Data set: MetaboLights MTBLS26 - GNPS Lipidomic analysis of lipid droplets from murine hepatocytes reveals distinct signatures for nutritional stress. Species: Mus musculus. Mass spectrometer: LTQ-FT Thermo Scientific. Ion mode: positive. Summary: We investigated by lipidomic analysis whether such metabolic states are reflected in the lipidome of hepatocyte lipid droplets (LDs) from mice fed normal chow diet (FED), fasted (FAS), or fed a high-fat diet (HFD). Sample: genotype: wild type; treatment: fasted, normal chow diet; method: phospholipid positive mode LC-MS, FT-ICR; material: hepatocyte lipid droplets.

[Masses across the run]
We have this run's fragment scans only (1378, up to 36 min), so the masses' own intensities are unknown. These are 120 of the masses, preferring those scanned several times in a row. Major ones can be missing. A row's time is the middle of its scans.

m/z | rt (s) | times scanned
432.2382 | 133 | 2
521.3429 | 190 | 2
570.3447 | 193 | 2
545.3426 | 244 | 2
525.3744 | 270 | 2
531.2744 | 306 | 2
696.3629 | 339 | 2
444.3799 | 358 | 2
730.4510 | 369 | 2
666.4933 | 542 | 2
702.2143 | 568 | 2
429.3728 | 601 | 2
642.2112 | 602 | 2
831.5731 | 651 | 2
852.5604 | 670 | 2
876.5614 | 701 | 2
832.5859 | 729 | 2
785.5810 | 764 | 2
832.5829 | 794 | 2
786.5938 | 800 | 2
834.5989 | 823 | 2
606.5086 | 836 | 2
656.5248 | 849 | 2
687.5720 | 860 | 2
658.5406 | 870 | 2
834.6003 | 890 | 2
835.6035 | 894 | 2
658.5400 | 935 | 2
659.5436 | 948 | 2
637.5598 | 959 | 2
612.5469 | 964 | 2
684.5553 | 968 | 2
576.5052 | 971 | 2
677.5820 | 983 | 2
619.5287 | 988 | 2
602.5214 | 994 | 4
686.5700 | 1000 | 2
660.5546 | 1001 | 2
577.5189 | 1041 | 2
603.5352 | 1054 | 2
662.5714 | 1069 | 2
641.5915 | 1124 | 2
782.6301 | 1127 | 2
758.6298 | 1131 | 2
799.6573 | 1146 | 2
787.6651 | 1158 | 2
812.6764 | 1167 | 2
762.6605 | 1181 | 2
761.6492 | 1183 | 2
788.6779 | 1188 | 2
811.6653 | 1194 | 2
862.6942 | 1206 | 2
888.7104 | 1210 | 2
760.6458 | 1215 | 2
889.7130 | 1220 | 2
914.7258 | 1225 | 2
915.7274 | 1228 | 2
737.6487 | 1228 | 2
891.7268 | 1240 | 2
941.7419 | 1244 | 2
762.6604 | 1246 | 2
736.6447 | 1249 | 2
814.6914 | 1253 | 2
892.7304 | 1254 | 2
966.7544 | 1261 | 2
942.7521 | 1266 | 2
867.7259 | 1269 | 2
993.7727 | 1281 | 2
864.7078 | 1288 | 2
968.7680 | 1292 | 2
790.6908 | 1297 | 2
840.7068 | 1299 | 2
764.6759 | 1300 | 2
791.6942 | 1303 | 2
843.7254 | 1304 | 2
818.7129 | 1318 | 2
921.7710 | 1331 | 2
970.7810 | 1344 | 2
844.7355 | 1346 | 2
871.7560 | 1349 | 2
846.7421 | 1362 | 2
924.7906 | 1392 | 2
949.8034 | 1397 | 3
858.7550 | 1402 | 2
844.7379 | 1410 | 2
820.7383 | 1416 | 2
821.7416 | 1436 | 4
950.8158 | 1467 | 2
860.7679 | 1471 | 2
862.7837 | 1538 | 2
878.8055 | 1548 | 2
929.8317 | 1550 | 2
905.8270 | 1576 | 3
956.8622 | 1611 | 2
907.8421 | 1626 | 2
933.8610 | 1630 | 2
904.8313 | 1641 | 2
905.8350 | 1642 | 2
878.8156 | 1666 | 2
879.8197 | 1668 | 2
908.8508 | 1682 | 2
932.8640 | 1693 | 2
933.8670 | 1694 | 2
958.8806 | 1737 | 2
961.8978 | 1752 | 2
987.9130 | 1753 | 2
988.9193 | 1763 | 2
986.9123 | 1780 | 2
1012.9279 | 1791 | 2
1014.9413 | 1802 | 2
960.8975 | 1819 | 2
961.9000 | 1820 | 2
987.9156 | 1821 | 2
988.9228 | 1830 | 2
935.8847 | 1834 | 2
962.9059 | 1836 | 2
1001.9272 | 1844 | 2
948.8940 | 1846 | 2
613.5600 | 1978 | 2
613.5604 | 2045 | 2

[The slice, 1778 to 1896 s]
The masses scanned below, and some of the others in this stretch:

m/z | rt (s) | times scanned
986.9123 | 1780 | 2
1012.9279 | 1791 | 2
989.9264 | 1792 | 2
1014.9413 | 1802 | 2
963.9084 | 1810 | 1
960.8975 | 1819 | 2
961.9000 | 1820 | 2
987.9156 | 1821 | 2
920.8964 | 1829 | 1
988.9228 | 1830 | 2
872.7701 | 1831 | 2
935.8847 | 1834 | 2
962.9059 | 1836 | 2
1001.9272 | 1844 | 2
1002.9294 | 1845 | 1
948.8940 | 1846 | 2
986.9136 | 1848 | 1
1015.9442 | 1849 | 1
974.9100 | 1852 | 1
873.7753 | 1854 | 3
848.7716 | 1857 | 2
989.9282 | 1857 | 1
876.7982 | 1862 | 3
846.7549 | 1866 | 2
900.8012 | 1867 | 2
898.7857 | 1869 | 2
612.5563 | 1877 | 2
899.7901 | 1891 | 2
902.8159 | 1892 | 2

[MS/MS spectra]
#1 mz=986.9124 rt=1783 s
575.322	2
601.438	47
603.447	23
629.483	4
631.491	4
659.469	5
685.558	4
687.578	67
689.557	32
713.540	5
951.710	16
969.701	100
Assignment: Best ion formula, uncertain: C63H120NO6+. Some main peaks are unassigned, so the spectrum may be mixed.

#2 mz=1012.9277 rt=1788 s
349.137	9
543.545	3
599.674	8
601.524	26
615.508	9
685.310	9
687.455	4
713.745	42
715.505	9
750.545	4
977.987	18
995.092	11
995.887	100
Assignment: Best ion formula, uncertain: C65H122NO6+.

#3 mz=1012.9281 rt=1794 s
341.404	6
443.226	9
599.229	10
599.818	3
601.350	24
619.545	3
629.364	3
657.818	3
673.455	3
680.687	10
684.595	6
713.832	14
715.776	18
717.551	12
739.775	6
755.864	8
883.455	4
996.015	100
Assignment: Best ion formula, uncertain: C65H122NO6+. Some main peaks are unassigned, so the spectrum may be mixed.

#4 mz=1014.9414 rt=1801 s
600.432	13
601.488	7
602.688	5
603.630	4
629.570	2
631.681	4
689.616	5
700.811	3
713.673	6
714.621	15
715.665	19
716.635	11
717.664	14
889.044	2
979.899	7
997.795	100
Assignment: Best ion formula, uncertain: C65H124NO6+. Some main peaks are unassigned, so the spectrum may be mixed.

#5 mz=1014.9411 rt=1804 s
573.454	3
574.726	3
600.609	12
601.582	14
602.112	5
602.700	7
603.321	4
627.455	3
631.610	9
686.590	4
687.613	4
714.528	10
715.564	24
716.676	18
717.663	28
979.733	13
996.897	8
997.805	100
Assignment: Best ion formula, uncertain: C65H124NO6+. Some main peaks are unassigned, so the spectrum may be mixed.

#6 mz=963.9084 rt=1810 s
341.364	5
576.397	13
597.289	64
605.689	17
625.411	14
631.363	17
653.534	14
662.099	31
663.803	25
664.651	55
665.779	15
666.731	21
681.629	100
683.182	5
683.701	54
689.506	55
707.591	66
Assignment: Best ion formula, uncertain: C61H120NO6+. The selected precursor is its M+1 isotope peak.

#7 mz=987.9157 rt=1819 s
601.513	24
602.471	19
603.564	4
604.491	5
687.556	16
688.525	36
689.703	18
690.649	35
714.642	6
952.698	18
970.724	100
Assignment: Best ion formula, uncertain: C63H120NO6+. The selected precursor is its M+1 isotope peak.

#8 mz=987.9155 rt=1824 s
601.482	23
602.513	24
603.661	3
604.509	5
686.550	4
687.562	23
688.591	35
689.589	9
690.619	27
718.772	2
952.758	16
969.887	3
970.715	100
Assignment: Best ion formula, uncertain: C63H120NO6+. The selected precursor is its M+1 isotope peak.

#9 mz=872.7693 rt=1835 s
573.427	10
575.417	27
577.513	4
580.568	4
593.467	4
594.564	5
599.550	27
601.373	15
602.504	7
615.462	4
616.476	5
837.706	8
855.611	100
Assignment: Best ion formula, uncertain: C55H102NO6+. A better scan would help confirm this. Some main peaks are unassigned, so the spectrum may be mixed.

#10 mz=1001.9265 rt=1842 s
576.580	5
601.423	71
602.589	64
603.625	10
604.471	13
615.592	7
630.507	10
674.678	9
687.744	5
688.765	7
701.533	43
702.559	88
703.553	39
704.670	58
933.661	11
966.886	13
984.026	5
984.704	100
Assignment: Best ion formula, uncertain: C63H121N2O6+. This ion alone may not settle the call. Some main peaks are unassigned, so the spectrum may be mixed.

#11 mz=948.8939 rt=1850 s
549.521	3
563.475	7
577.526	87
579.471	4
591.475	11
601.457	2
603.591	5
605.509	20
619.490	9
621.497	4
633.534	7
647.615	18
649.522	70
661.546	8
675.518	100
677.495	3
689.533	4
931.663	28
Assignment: Best ion formula, uncertain: C60H118NO6+. Some main peaks are unassigned, so the spectrum may be mixed.

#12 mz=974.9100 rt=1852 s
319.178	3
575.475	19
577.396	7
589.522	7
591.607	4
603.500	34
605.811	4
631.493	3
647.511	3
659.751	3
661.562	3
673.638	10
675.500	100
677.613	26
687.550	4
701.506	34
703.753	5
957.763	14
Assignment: Best ion formula, uncertain: C62H120NO6+. Some main peaks are unassigned, so the spectrum may be mixed.

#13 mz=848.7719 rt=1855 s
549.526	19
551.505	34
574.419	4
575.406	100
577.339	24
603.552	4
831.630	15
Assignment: Best ion formula, uncertain: C53H102NO6+. Some main peaks are unassigned, so the spectrum may be mixed.

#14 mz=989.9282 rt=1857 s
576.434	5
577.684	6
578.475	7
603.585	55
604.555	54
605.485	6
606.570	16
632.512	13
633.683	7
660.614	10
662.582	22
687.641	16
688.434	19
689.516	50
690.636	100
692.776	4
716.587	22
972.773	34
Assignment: Best ion formula, uncertain: C63H122NO6+. The selected precursor is its M+1 isotope peak.

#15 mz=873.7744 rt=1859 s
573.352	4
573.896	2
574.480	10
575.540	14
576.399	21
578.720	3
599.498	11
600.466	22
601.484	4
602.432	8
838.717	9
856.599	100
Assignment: Best ion formula, uncertain: C55H102NO6+. The selected precursor is its M+1 isotope peak.

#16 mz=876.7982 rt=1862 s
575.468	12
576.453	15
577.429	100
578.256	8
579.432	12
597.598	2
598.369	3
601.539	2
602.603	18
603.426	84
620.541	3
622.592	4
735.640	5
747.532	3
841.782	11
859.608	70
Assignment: Best ion formula, uncertain: C55H106NO6+. A better scan would help confirm this. Some main peaks are unassigned, so the spectrum may be mixed.

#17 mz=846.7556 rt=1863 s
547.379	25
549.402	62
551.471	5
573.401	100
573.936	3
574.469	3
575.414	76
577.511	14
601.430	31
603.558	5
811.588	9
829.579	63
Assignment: Best ion formula, uncertain: C53H100NO6+. A better scan would help confirm this. Some main peaks are unassigned, so the spectrum may be mixed.

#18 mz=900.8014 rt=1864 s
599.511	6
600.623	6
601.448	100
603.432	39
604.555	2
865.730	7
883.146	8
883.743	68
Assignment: Best ion formula, uncertain: C57H106NO6+. Some main peaks are unassigned, so the spectrum may be mixed.

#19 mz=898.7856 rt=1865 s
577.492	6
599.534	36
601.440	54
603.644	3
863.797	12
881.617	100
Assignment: Best ion formula, uncertain: C57H104NO6+. A better scan would help confirm this. Some main peaks are unassigned, so the spectrum may be mixed.

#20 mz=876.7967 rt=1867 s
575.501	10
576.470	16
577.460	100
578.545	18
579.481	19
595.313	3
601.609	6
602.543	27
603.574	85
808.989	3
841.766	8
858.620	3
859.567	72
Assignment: Best ion formula, uncertain: C55H106NO6+. A better scan would help confirm this.

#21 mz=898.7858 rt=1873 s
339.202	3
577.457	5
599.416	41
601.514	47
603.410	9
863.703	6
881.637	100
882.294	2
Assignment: Best ion formula, uncertain: C57H104NO6+. Some main peaks are unassigned, so the spectrum may be mixed.

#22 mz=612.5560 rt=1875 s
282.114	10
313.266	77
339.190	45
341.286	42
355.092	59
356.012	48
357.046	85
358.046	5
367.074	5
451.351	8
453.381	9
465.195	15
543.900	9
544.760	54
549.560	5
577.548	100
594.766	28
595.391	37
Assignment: Best ion formula, uncertain: C37H74NO5+. A better scan would help confirm this. Some main peaks are unassigned, so the spectrum may be mixed.

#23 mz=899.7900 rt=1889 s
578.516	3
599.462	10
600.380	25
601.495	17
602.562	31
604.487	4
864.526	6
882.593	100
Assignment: Best ion formula, uncertain: C57H104NO6+. The selected precursor is its M+1 isotope peak.

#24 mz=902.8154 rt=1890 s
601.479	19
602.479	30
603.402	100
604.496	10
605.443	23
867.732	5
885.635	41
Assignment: Best ion formula, uncertain: C57H108NO6+. Some main peaks are unassigned, so the spectrum may be mixed.

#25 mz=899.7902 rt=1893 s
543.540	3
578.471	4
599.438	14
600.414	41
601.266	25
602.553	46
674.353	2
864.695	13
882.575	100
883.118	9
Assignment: Best ion formula, uncertain: C57H104NO6+. The selected precursor is its M+1 isotope peak.

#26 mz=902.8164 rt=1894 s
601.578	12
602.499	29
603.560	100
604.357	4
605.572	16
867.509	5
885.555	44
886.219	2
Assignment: Ion C57H108NO6+, likely [M+NH4]+ of C57H104O6; structure open. Confidence 0.95.
Assigned peaks: 603.560 C36H75O6+; 601.578 C37H77O5+

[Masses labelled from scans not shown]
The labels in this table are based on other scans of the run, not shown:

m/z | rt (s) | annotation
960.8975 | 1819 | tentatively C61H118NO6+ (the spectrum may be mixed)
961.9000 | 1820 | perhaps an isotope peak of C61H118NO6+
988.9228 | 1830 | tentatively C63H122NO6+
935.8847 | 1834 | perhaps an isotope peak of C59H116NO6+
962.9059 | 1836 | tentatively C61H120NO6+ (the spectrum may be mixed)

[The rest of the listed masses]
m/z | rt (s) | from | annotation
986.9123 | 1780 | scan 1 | tentatively C63H120NO6+ (the spectrum may be mixed)
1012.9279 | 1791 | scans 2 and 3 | tentatively C65H122NO6+
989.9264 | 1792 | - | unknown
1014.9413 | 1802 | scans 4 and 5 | tentatively C65H124NO6+ (the spectrum may be mixed)
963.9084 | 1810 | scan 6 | perhaps an isotope peak of C61H120NO6+
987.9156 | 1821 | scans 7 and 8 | perhaps an isotope peak of C63H120NO6+
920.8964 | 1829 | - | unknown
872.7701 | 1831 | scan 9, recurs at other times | tentatively C55H102NO6+ (the spectrum may be mixed) (perhaps background, or a peak's tail)
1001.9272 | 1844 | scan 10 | tentatively C63H121N2O6+ (the spectrum may be mixed)
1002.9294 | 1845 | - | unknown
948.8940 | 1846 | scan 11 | tentatively C60H118NO6+ (the spectrum may be mixed)
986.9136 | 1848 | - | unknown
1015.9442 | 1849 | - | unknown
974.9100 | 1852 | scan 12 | tentatively C62H120NO6+ (the spectrum may be mixed)
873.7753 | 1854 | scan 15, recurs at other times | perhaps an isotope peak of C55H102NO6+ (perhaps background, or a peak's tail)
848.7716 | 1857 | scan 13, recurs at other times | tentatively C53H102NO6+ (the spectrum may be mixed) (perhaps background, or a peak's tail)
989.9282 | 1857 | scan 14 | perhaps an isotope peak of C63H122NO6+
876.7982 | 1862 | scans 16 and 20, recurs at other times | tentatively C55H106NO6+ (the spectrum may be mixed) (perhaps background, or a peak's tail)
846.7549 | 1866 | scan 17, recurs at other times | tentatively C53H100NO6+ (the spectrum may be mixed) (perhaps background, or a peak's tail)
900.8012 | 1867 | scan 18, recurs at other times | tentatively C57H106NO6+ (the spectrum may be mixed) (perhaps background, or a peak's tail)
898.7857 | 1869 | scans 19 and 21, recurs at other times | tentatively C57H104NO6+ (the spectrum may be mixed) (perhaps background, or a peak's tail)
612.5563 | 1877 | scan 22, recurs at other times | tentatively C37H74NO5+ (the spectrum may be mixed) (perhaps background, or a peak's tail)
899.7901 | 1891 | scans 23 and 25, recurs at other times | perhaps an isotope peak of C57H104NO6+ (perhaps background, or a peak's tail)
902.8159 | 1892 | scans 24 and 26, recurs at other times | probably C57H104O6 [M+NH4]+ (perhaps background, or a peak's tail)